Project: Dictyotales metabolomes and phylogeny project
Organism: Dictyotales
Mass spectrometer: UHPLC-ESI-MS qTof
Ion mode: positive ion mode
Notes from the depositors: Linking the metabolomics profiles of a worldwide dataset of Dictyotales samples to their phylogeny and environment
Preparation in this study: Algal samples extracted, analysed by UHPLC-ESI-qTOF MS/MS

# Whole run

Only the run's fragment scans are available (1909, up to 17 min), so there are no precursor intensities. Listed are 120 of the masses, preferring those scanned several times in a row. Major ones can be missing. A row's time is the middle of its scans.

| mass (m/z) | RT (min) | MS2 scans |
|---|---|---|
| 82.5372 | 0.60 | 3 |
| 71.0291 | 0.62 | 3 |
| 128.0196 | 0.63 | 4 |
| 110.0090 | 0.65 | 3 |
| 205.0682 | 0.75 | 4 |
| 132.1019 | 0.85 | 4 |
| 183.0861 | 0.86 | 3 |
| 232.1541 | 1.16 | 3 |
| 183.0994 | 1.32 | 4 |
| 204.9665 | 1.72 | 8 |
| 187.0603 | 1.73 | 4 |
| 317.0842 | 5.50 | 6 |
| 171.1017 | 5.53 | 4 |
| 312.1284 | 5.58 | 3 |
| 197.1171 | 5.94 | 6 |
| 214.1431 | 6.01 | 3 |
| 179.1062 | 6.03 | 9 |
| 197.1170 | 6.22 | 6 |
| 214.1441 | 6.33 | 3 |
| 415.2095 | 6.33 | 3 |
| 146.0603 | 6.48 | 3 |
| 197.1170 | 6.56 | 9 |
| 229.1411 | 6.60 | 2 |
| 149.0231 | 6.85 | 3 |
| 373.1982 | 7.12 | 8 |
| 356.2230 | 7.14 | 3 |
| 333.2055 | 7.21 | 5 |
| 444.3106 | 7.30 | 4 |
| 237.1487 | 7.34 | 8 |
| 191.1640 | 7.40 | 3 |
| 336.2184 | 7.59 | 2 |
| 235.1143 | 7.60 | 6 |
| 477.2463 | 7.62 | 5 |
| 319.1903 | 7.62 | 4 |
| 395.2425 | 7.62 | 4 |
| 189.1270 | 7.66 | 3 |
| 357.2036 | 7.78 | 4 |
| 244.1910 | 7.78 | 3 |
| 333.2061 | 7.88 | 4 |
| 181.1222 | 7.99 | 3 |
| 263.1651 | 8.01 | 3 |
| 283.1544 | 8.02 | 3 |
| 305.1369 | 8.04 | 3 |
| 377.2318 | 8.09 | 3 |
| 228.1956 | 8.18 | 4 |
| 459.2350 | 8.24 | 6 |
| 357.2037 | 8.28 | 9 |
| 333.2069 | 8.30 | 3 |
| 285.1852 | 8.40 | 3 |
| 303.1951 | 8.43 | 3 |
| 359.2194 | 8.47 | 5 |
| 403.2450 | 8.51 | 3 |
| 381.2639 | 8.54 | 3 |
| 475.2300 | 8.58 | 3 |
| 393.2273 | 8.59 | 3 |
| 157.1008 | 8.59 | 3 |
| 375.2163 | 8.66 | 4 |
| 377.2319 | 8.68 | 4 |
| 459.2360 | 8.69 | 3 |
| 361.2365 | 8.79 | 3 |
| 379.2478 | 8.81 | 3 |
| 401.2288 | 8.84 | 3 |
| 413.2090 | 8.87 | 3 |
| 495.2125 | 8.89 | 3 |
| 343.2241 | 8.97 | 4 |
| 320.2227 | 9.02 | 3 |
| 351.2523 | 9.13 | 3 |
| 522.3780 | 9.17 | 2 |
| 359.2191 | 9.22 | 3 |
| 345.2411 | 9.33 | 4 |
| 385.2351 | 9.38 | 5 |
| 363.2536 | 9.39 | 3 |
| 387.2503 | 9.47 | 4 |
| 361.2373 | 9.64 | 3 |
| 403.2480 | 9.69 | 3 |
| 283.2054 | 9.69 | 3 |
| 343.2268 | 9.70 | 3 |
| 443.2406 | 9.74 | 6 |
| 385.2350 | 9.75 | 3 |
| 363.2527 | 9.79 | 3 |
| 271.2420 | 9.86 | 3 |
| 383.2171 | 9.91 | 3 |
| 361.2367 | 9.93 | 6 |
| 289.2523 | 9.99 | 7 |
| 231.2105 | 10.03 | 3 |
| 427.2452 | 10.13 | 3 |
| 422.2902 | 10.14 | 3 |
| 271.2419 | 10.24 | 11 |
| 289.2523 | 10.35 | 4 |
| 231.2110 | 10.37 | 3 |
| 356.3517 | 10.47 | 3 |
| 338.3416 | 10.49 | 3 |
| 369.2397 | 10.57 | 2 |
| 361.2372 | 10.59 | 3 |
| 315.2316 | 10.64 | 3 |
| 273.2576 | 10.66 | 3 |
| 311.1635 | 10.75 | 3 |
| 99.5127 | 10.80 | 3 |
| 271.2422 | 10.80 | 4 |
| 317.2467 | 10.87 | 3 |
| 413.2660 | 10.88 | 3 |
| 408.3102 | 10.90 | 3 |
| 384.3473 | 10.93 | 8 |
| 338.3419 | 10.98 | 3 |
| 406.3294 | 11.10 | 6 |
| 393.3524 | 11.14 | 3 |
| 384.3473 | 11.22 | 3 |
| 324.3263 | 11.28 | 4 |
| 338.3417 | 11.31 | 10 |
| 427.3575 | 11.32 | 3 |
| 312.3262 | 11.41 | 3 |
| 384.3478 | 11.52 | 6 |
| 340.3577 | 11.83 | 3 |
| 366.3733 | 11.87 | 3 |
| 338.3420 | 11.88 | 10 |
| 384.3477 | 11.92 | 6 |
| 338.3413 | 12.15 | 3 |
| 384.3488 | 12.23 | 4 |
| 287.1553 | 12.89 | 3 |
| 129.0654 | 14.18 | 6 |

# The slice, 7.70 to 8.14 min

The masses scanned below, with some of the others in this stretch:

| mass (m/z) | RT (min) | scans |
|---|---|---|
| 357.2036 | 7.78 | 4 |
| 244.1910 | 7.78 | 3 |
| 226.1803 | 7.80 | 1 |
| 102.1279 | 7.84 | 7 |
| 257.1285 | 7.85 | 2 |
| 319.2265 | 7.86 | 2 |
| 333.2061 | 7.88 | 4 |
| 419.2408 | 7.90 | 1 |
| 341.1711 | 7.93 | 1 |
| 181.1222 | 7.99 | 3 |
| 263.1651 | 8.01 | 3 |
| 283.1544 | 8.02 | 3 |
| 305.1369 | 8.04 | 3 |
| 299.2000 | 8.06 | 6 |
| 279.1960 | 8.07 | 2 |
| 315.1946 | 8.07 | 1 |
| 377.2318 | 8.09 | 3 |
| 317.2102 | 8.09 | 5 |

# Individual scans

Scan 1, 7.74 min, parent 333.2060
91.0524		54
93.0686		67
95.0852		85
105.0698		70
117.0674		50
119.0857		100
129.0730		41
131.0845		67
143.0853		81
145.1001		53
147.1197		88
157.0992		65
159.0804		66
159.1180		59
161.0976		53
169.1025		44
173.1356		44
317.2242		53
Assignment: Composition C20H29O4+; not identified further.

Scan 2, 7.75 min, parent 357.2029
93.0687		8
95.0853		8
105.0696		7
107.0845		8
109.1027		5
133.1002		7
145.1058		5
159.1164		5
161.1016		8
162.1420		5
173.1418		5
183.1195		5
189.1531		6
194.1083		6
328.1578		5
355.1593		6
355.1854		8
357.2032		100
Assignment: Best ion formula, uncertain: C20H30NaO4+.

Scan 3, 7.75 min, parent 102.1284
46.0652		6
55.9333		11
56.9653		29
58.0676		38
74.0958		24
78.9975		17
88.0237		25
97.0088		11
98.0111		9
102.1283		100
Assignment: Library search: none. No formula scored well. Precursor loses C4H8 to 46.0652. By mass alone: 74.0958 C4H12N+, 46.0652 C2H8N+.

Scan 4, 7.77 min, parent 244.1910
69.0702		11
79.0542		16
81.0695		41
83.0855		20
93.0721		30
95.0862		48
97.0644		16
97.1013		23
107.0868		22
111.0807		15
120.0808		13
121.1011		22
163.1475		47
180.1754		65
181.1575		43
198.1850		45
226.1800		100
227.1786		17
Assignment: Ion C13H26NO3+, likely [M+H]+ of C13H25NO3; structure open. Likely class: Fatty Acyls.
Possible structures for C13H25NO3 [M+H]+ (probability): 13-amino-13-oxotridecanoic acid, NC(=O)CCCCCCCCCCCC(=O)O (in silico) 0.21; something else 0.79
Assigned peaks: 69.0702 C5H9+ (loss of C8H17NO3); 79.0542 C6H7+; 81.0695 C6H9+ (loss of C7H17NO3); 83.0855 C6H11+ (loss of C7H15NO3); 95.0862 C7H11+ (loss of C6H15NO3); 97.0644 C6H9O+ (loss of C7H17NO2); 97.1013 C7H13+ (loss of C6H13NO3); 111.0807 C7H11O+ (loss of C6H15NO2); 120.0808 C8H10N+; 121.1011 C9H13+; 163.1475 C12H19+; 180.1754 C12H22N+ (loss of CH2O2 + H2O); 198.1850 C12H24NO+ (loss of CH2O2); 226.1800 C13H24NO2+ (loss of H2O)

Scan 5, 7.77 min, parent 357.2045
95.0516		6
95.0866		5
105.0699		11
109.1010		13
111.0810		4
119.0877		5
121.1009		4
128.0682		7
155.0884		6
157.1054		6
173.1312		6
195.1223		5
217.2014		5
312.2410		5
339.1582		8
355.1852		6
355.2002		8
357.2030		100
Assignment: Best ion formula, uncertain: C20H30NaO4+. A better scan would help confirm this.

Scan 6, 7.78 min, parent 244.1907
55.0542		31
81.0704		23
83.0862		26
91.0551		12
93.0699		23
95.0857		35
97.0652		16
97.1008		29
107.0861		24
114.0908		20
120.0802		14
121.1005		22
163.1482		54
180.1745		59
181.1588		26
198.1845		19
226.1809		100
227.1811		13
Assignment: Composition C13H26NO3+; not identified further. Likely class: Fatty Acyls.
Assigned peaks: 55.0542 C4H7+ (loss of C9H19NO3); 81.0704 C6H9+ (loss of C7H17NO3); 83.0862 C6H11+ (loss of C7H15NO3); 91.0551 C7H7+; 93.0699 C7H9+; 95.0857 C7H11+ (loss of C6H15NO3); 97.0652 C6H9O+ (loss of C7H17NO2); 97.1008 C7H13+ (loss of C6H13NO3); 107.0861 C8H11+; 114.0908 C6H12NO+ (loss of C7H14O2); 120.0802 C8H10N+; 121.1005 C9H13+; 163.1482 C12H19+; 180.1745 C12H22N+ (loss of CH2O2 + H2O); 181.1588 C12H21O+ (loss of CH5NO2); 198.1845 C12H24NO+ (loss of CH2O2); 226.1809 C13H24NO2+ (loss of H2O)

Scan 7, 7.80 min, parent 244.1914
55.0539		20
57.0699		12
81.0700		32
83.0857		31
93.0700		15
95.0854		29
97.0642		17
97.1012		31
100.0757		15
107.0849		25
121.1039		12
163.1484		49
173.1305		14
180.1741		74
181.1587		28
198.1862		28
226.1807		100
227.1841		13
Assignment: Composition C13H26NO3+; not identified further. Likely class: Fatty Acyls.
Assigned peaks: 55.0539 C4H7+ (loss of C9H19NO3); 57.0699 C4H9+ (loss of C9H17NO3); 81.0700 C6H9+ (loss of C7H17NO3); 83.0857 C6H11+ (loss of C7H15NO3); 93.0700 C7H9+; 95.0854 C7H11+ (loss of C6H15NO3); 97.0642 C6H9O+ (loss of C7H17NO2); 97.1012 C7H13+ (loss of C6H13NO3); 100.0757 C5H10NO+ (loss of C8H16O2); 107.0849 C8H11+; 163.1484 C12H19+; 180.1741 C12H22N+ (loss of CH2O2 + H2O); 181.1587 C12H21O+ (loss of CH5NO2); 198.1862 C12H24NO+ (loss of CH2O2); 226.1807 C13H24NO2+ (loss of H2O)

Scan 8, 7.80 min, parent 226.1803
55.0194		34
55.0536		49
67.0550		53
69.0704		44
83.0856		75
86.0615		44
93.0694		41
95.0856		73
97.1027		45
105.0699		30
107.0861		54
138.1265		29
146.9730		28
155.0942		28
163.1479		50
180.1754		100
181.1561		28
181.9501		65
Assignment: Comes out with scan 4, and together they fit one molecule, C13H25NO3, as [M+H]+ there and [M+H-H2O]+ here. So this ion is probably C13H24NO2+.
Assigned peaks: 55.0536 C4H7+ (loss of C9H17NO2); 67.0550 C5H7+ (loss of C8H17NO2); 69.0704 C5H9+ (loss of C8H15NO2); 83.0856 C6H11+ (loss of C7H13NO2); 93.0694 C7H9+ (loss of C6H15NO2); 95.0856 C7H11+ (loss of C6H13NO2); 105.0699 C8H9+; 107.0861 C8H11+ (loss of C5H13NO2); 163.1479 C12H19+ (loss of CH5NO2); 180.1754 C12H22N+ (loss of CH2O2)

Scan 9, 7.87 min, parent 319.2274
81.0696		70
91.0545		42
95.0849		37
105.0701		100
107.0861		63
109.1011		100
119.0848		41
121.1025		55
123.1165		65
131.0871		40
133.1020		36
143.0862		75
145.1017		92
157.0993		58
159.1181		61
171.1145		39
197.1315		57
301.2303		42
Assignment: Ion C20H31O3+, likely [M+H]+ of C20H30O3; structure open.
Assigned peaks: 81.0696 C6H9+; 91.0545 C7H7+; 95.0849 C7H11+; 105.0701 C8H9+; 107.0861 C8H11+; 109.1011 C8H13+; 119.0848 C9H11+; 123.1165 C9H15+ (loss of C11H16O3); 133.1020 C10H13+ (loss of C10H18O3); 143.0862 C11H11+ (loss of C9H20O3); 145.1017 C11H13+ (loss of C9H18O3)

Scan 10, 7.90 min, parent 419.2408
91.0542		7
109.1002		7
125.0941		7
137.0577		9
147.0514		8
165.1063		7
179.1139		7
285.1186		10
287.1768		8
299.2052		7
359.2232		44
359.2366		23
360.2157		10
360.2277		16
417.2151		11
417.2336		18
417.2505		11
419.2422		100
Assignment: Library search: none. No formula scored well. By mass alone: 109.1002 C8H13+, 91.0542 C7H7+. Possible markers: 91.0542 (benzyl or tropylium).

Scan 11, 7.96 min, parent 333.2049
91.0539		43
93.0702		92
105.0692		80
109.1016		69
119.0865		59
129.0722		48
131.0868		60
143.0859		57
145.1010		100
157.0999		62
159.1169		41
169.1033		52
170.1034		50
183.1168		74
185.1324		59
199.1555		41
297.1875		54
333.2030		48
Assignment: Composition C20H29O4+; not identified further.
Assigned peaks: 91.0539 C7H7+; 93.0702 C7H9+; 105.0692 C8H9+; 109.1016 C8H13+; 119.0865 C9H11+; 143.0859 C11H11+ (loss of C9H18O4); 145.1010 C11H13+ (loss of C9H16O4); 159.1169 C12H15+ (loss of C8H14O4); 183.1168 C14H15+ (loss of C6H14O4); 185.1324 C14H17+ (loss of C6H12O4); 333.2030 C20H29O4+ precursor

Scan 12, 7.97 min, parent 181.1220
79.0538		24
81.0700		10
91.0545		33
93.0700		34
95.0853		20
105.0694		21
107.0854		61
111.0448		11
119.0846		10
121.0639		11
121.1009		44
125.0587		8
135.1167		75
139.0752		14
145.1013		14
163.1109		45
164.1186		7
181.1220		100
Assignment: Level 3: C11H16O2 | [M+H]+ | Dihydroactinidiolide or isomer | C12(C)CCCC(C)(C)C1=CC(=O)O2.
Assigned peaks: 79.0538 C6H7+ (loss of C5H10O2); 81.0700 C6H9+ (loss of C5H8O2); 91.0545 C7H7+ (loss of C4H10O2); 93.0700 C7H9+ (loss of C4H8O2); 95.0853 C7H11+ (loss of C4H6O2); 105.0694 C8H9+ (loss of C3H8O2); 107.0854 C8H11+ (loss of C3H6O2); 119.0846 C9H11+ (loss of C2H6O2); 121.0639 C8H9O+ (loss of C3H8O); 121.1009 C9H13+ (loss of C2H4O2); 135.1167 C10H15+ (loss of CH2O2); 139.0752 C8H11O2+ (loss of C3H6); 145.1013 C11H13+ (loss of 2 H2O); 163.1109 C11H15O+ (loss of H2O); 181.1220 C11H17O2+ precursor

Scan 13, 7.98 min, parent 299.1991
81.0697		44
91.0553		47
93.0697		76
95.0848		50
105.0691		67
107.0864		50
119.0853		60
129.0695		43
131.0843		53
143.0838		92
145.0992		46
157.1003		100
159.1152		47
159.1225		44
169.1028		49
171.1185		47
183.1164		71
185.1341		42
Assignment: Composition C20H27O2+; not identified further.

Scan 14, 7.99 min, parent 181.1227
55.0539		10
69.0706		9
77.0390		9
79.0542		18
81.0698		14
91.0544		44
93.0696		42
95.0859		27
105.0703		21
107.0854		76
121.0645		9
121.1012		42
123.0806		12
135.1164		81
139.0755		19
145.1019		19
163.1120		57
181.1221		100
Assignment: Neutral formula C11H16O2 ([M+H]+); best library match Dihydroactinidiolide, SMILES CC1(C)CCCC2(C)OC(=O)C=C12.
Assigned peaks: 55.0539 C4H7+ (loss of C7H10O2); 69.0706 C5H9+ (loss of C6H8O2); 77.0390 C6H5+ (loss of C5H12O2); 79.0542 C6H7+ (loss of C5H10O2); 81.0698 C6H9+ (loss of C5H8O2); 91.0544 C7H7+ (loss of C4H10O2); 93.0696 C7H9+ (loss of C4H8O2); 95.0859 C7H11+ (loss of C4H6O2); 105.0703 C8H9+ (loss of C3H8O2); 107.0854 C8H11+ (loss of C3H6O2); 121.0645 C8H9O+ (loss of C3H8O); 121.1012 C9H13+ (loss of C2H4O2); 123.0806 C8H11O+ (loss of C3H6O); 135.1164 C10H15+ (loss of CH2O2); 139.0755 C8H11O2+ (loss of C3H6); 145.1019 C11H13+ (loss of 2 H2O); 163.1120 C11H15O+ (loss of H2O); 181.1221 C11H17O2+ precursor

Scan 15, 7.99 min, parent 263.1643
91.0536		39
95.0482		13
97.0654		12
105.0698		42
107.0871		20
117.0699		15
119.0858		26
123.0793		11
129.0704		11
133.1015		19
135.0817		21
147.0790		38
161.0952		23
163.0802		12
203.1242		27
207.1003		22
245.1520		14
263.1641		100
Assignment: Composition C16H23O3+; not identified further.
Assigned peaks: 91.0536 C7H7+ (loss of C9H16O3); 95.0482 C6H7O+ (loss of C10H16O2); 97.0654 C6H9O+ (loss of C10H14O2); 105.0698 C8H9+ (loss of C8H14O3); 117.0699 C9H9+ (loss of C7H14O3); 119.0858 C9H11+ (loss of C7H12O3); 129.0704 C10H9+ (loss of C6H14O3); 133.1015 C10H13+ (loss of C6H10O3); 161.0952 C11H13O+ (loss of C5H10O2); 207.1003 C12H15O3+ (loss of C4H8); 263.1641 C16H23O3+ precursor

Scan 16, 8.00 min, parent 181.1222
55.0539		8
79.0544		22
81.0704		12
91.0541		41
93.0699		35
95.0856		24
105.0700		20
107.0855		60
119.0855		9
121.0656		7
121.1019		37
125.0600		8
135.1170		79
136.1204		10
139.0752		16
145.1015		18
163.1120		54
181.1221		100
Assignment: Level 2: Dihydroactinidiolide | C11H16O2 | [M+H]+ | CC1(C)CCCC2(C)OC(=O)C=C12.
Assigned peaks: 55.0539 C4H7+ (loss of C7H10O2); 79.0544 C6H7+ (loss of C5H10O2); 81.0704 C6H9+ (loss of C5H8O2); 91.0541 C7H7+ (loss of C4H10O2); 93.0699 C7H9+ (loss of C4H8O2); 95.0856 C7H11+ (loss of C4H6O2); 105.0700 C8H9+ (loss of C3H8O2); 107.0855 C8H11+ (loss of C3H6O2); 119.0855 C9H11+ (loss of C2H6O2); 121.0656 C8H9O+ (loss of C3H8O); 121.1019 C9H13+ (loss of C2H4O2); 125.0600 C7H9O2+ (loss of C4H8); 135.1170 C10H15+ (loss of CH2O2); 139.0752 C8H11O2+ (loss of C3H6); 145.1015 C11H13+ (loss of 2 H2O); 163.1120 C11H15O+ (loss of H2O); 181.1221 C11H17O2+ precursor

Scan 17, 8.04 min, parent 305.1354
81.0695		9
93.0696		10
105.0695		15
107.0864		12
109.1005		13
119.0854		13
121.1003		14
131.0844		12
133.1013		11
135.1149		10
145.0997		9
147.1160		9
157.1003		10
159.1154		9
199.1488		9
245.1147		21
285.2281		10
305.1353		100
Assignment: Composition C15H22NaO5+; not identified further.
Assigned peaks: 81.0695 C6H9+; 93.0696 C7H9+; 105.0695 C8H9+; 107.0864 C8H11+ (loss of C7H11NaO5); 109.1005 C8H13+ (loss of C7H9NaO5); 119.0854 C9H11+ (loss of C6H11NaO5); 121.1003 C9H13+ (loss of C6H9NaO5); 133.1013 C10H13+ (loss of C5H9NaO5); 147.1160 C11H15+ (loss of C4H7NaO5); 157.1003 C12H13+; 245.1147 C13H18NaO3+ (loss of C2H4O2); 305.1353 C15H22NaO5+ precursor

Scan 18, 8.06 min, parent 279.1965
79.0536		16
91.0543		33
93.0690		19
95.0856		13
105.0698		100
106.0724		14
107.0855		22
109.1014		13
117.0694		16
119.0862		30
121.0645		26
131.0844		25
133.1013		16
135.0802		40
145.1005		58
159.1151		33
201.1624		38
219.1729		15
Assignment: Composition C17H27O3+; not identified further.
Assigned peaks: 79.0536 C6H7+; 91.0543 C7H7+ (loss of C10H20O3); 93.0690 C7H9+ (loss of C10H18O3); 95.0856 C7H11+ (loss of C10H16O3); 105.0698 C8H9+ (loss of C9H18O3); 107.0855 C8H11+ (loss of C9H16O3); 109.1014 C8H13+ (loss of C9H14O3); 117.0694 C9H9+ (loss of C8H18O3); 119.0862 C9H11+ (loss of C8H16O3); 121.0645 C8H9O+ (loss of C9H18O2); 133.1013 C10H13+ (loss of C7H14O3); 135.0802 C9H11O+ (loss of C8H16O2); 145.1005 C11H13+ (loss of C6H14O3)

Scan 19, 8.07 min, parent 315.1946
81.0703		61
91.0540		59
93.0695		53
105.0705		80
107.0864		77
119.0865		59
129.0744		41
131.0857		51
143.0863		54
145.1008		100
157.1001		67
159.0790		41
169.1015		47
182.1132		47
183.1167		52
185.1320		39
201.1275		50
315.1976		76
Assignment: Composition C20H27O3+; not identified further.
Assigned peaks: 81.0703 C6H9+; 91.0540 C7H7+; 93.0695 C7H9+; 105.0705 C8H9+; 107.0864 C8H11+; 119.0865 C9H11+ (loss of C11H16O3); 131.0857 C10H11+ (loss of C10H16O3); 143.0863 C11H11+ (loss of C9H16O3); 145.1008 C11H13+ (loss of C9H14O3); 169.1015 C13H13+ (loss of C7H14O3); 183.1167 C14H15+ (loss of C6H12O3); 185.1320 C14H17+ (loss of C6H10O3); 201.1275 C14H17O+ (loss of C6H10O2); 315.1976 C20H27O3+ precursor

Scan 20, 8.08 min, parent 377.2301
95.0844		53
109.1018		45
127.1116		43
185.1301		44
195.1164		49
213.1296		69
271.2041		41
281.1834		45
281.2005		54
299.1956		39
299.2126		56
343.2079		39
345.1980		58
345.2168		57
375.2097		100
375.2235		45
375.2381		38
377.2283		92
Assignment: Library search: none. No formula scored well. By mass alone: 109.1018 C8H13+.

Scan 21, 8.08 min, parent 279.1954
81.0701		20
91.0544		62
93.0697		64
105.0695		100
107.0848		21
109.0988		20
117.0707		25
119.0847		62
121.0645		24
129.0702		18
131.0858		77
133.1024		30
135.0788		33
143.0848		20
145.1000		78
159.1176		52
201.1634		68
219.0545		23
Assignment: Composition C17H27O3+; not identified further.
Assigned peaks: 81.0701 C6H9+ (loss of C11H18O3); 91.0544 C7H7+ (loss of C10H20O3); 93.0697 C7H9+ (loss of C10H18O3); 105.0695 C8H9+ (loss of C9H18O3); 107.0848 C8H11+ (loss of C9H16O3); 117.0707 C9H9+ (loss of C8H18O3); 119.0847 C9H11+ (loss of C8H16O3); 121.0645 C8H9O+ (loss of C9H18O2); 129.0702 C10H9+; 131.0858 C10H11+ (loss of C7H16O3); 143.0848 C11H11+; 159.1176 C12H15+ (loss of C5H12O3); 201.1634 C15H21+ (loss of C2H6O3)

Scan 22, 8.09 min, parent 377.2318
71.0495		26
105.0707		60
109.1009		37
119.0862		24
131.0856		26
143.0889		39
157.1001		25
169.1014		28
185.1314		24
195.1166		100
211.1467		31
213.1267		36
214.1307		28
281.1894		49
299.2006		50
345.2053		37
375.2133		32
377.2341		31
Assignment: Ion C22H33O5+, likely [M+H]+ of C22H32O5; structure open.
Assigned peaks: 71.0495 C4H7O+; 105.0707 C8H9+; 109.1009 C8H13+; 119.0862 C9H11+; 131.0856 C10H11+; 169.1014 C13H13+; 185.1314 C14H17+ (loss of C8H16O5); 195.1166 C15H15+; 213.1267 C15H17O+ (loss of C7H16O4); 281.1894 C20H25O+; 299.2006 C20H27O2+ (loss of C2H6O3); 345.2053 C21H29O4+ (loss of CH4O); 377.2341 C22H33O5+ precursor

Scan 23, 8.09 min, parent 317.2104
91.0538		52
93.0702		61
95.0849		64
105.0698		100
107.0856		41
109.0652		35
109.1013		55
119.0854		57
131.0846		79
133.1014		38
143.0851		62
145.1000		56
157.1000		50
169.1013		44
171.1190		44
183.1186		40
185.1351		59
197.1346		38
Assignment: Composition C20H29O3+; not identified further.
Assigned peaks: 91.0538 C7H7+; 93.0702 C7H9+; 95.0849 C7H11+; 105.0698 C8H9+; 107.0856 C8H11+; 109.0652 C7H9O+; 109.1013 C8H13+; 119.0854 C9H11+ (loss of C11H18O3); 131.0846 C10H11+ (loss of C10H18O3); 133.1014 C10H13+ (loss of C10H16O3); 143.0851 C11H11+ (loss of C9H18O3); 169.1013 C13H13+ (loss of C7H16O3)

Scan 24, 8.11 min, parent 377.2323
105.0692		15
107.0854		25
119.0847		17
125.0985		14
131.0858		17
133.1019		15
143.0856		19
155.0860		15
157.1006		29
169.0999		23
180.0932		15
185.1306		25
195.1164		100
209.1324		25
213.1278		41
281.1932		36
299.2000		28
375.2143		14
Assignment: Composition C22H33O5+; not identified further.
Assigned peaks: 105.0692 C8H9+; 107.0854 C8H11+; 119.0847 C9H11+; 131.0858 C10H11+; 133.1019 C10H13+; 143.0856 C11H11+; 155.0860 C12H11+; 157.1006 C12H13+; 180.0932 C14H12+•; 195.1164 C15H15+; 213.1278 C15H17O+ (loss of C7H16O4); 299.2000 C20H27O2+ (loss of C2H6O3)

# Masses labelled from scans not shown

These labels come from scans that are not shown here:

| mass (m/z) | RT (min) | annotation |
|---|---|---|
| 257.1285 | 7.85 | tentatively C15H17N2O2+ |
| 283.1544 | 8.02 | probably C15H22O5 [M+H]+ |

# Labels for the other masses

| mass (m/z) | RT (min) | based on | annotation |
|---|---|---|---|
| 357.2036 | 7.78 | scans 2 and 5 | tentatively C20H30NaO4+ |
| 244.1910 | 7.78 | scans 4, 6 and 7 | probably C13H25NO3 [M+H]+ |
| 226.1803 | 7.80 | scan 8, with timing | probably [M+H-H2O]+ of the molecule that gives 244.1910 (C13H25NO3) |
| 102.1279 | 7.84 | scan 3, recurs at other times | unassigned (perhaps background, or a peak's tail) |
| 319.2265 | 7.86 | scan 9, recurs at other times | probably C20H30O3 [M+H]+ (perhaps background, or a peak's tail) |
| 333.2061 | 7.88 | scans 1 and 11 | probably C20H29O4+ |
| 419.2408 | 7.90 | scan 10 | unassigned |
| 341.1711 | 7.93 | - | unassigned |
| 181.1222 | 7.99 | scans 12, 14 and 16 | putatively Dihydroactinidiolide, C11H16O2 [M+H]+ |
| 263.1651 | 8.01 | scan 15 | C16H23O3+ |
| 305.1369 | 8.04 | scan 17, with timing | probably [M+Na]+ of the molecule that gives 283.1544 (C15H22O5) |
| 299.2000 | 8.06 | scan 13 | probably C20H27O2+ |
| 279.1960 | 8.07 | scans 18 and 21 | C17H27O3+ |
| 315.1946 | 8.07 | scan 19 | C20H27O3+ |
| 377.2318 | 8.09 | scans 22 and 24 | probably C22H32O5 [M+H]+ |
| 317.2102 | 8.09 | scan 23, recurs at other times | C20H29O3+ (perhaps background, or a peak's tail) |

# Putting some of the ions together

- At 7.78 min, 2 masses probably come from one molecule, C13H25NO3: 244.1910 [M+H]+ and 226.1803 [M+H-H2O]+.
- At 8.02 min, 2 masses probably come from one molecule, C15H22O5: 283.1544 [M+H]+ and 305.1369 [M+Na]+.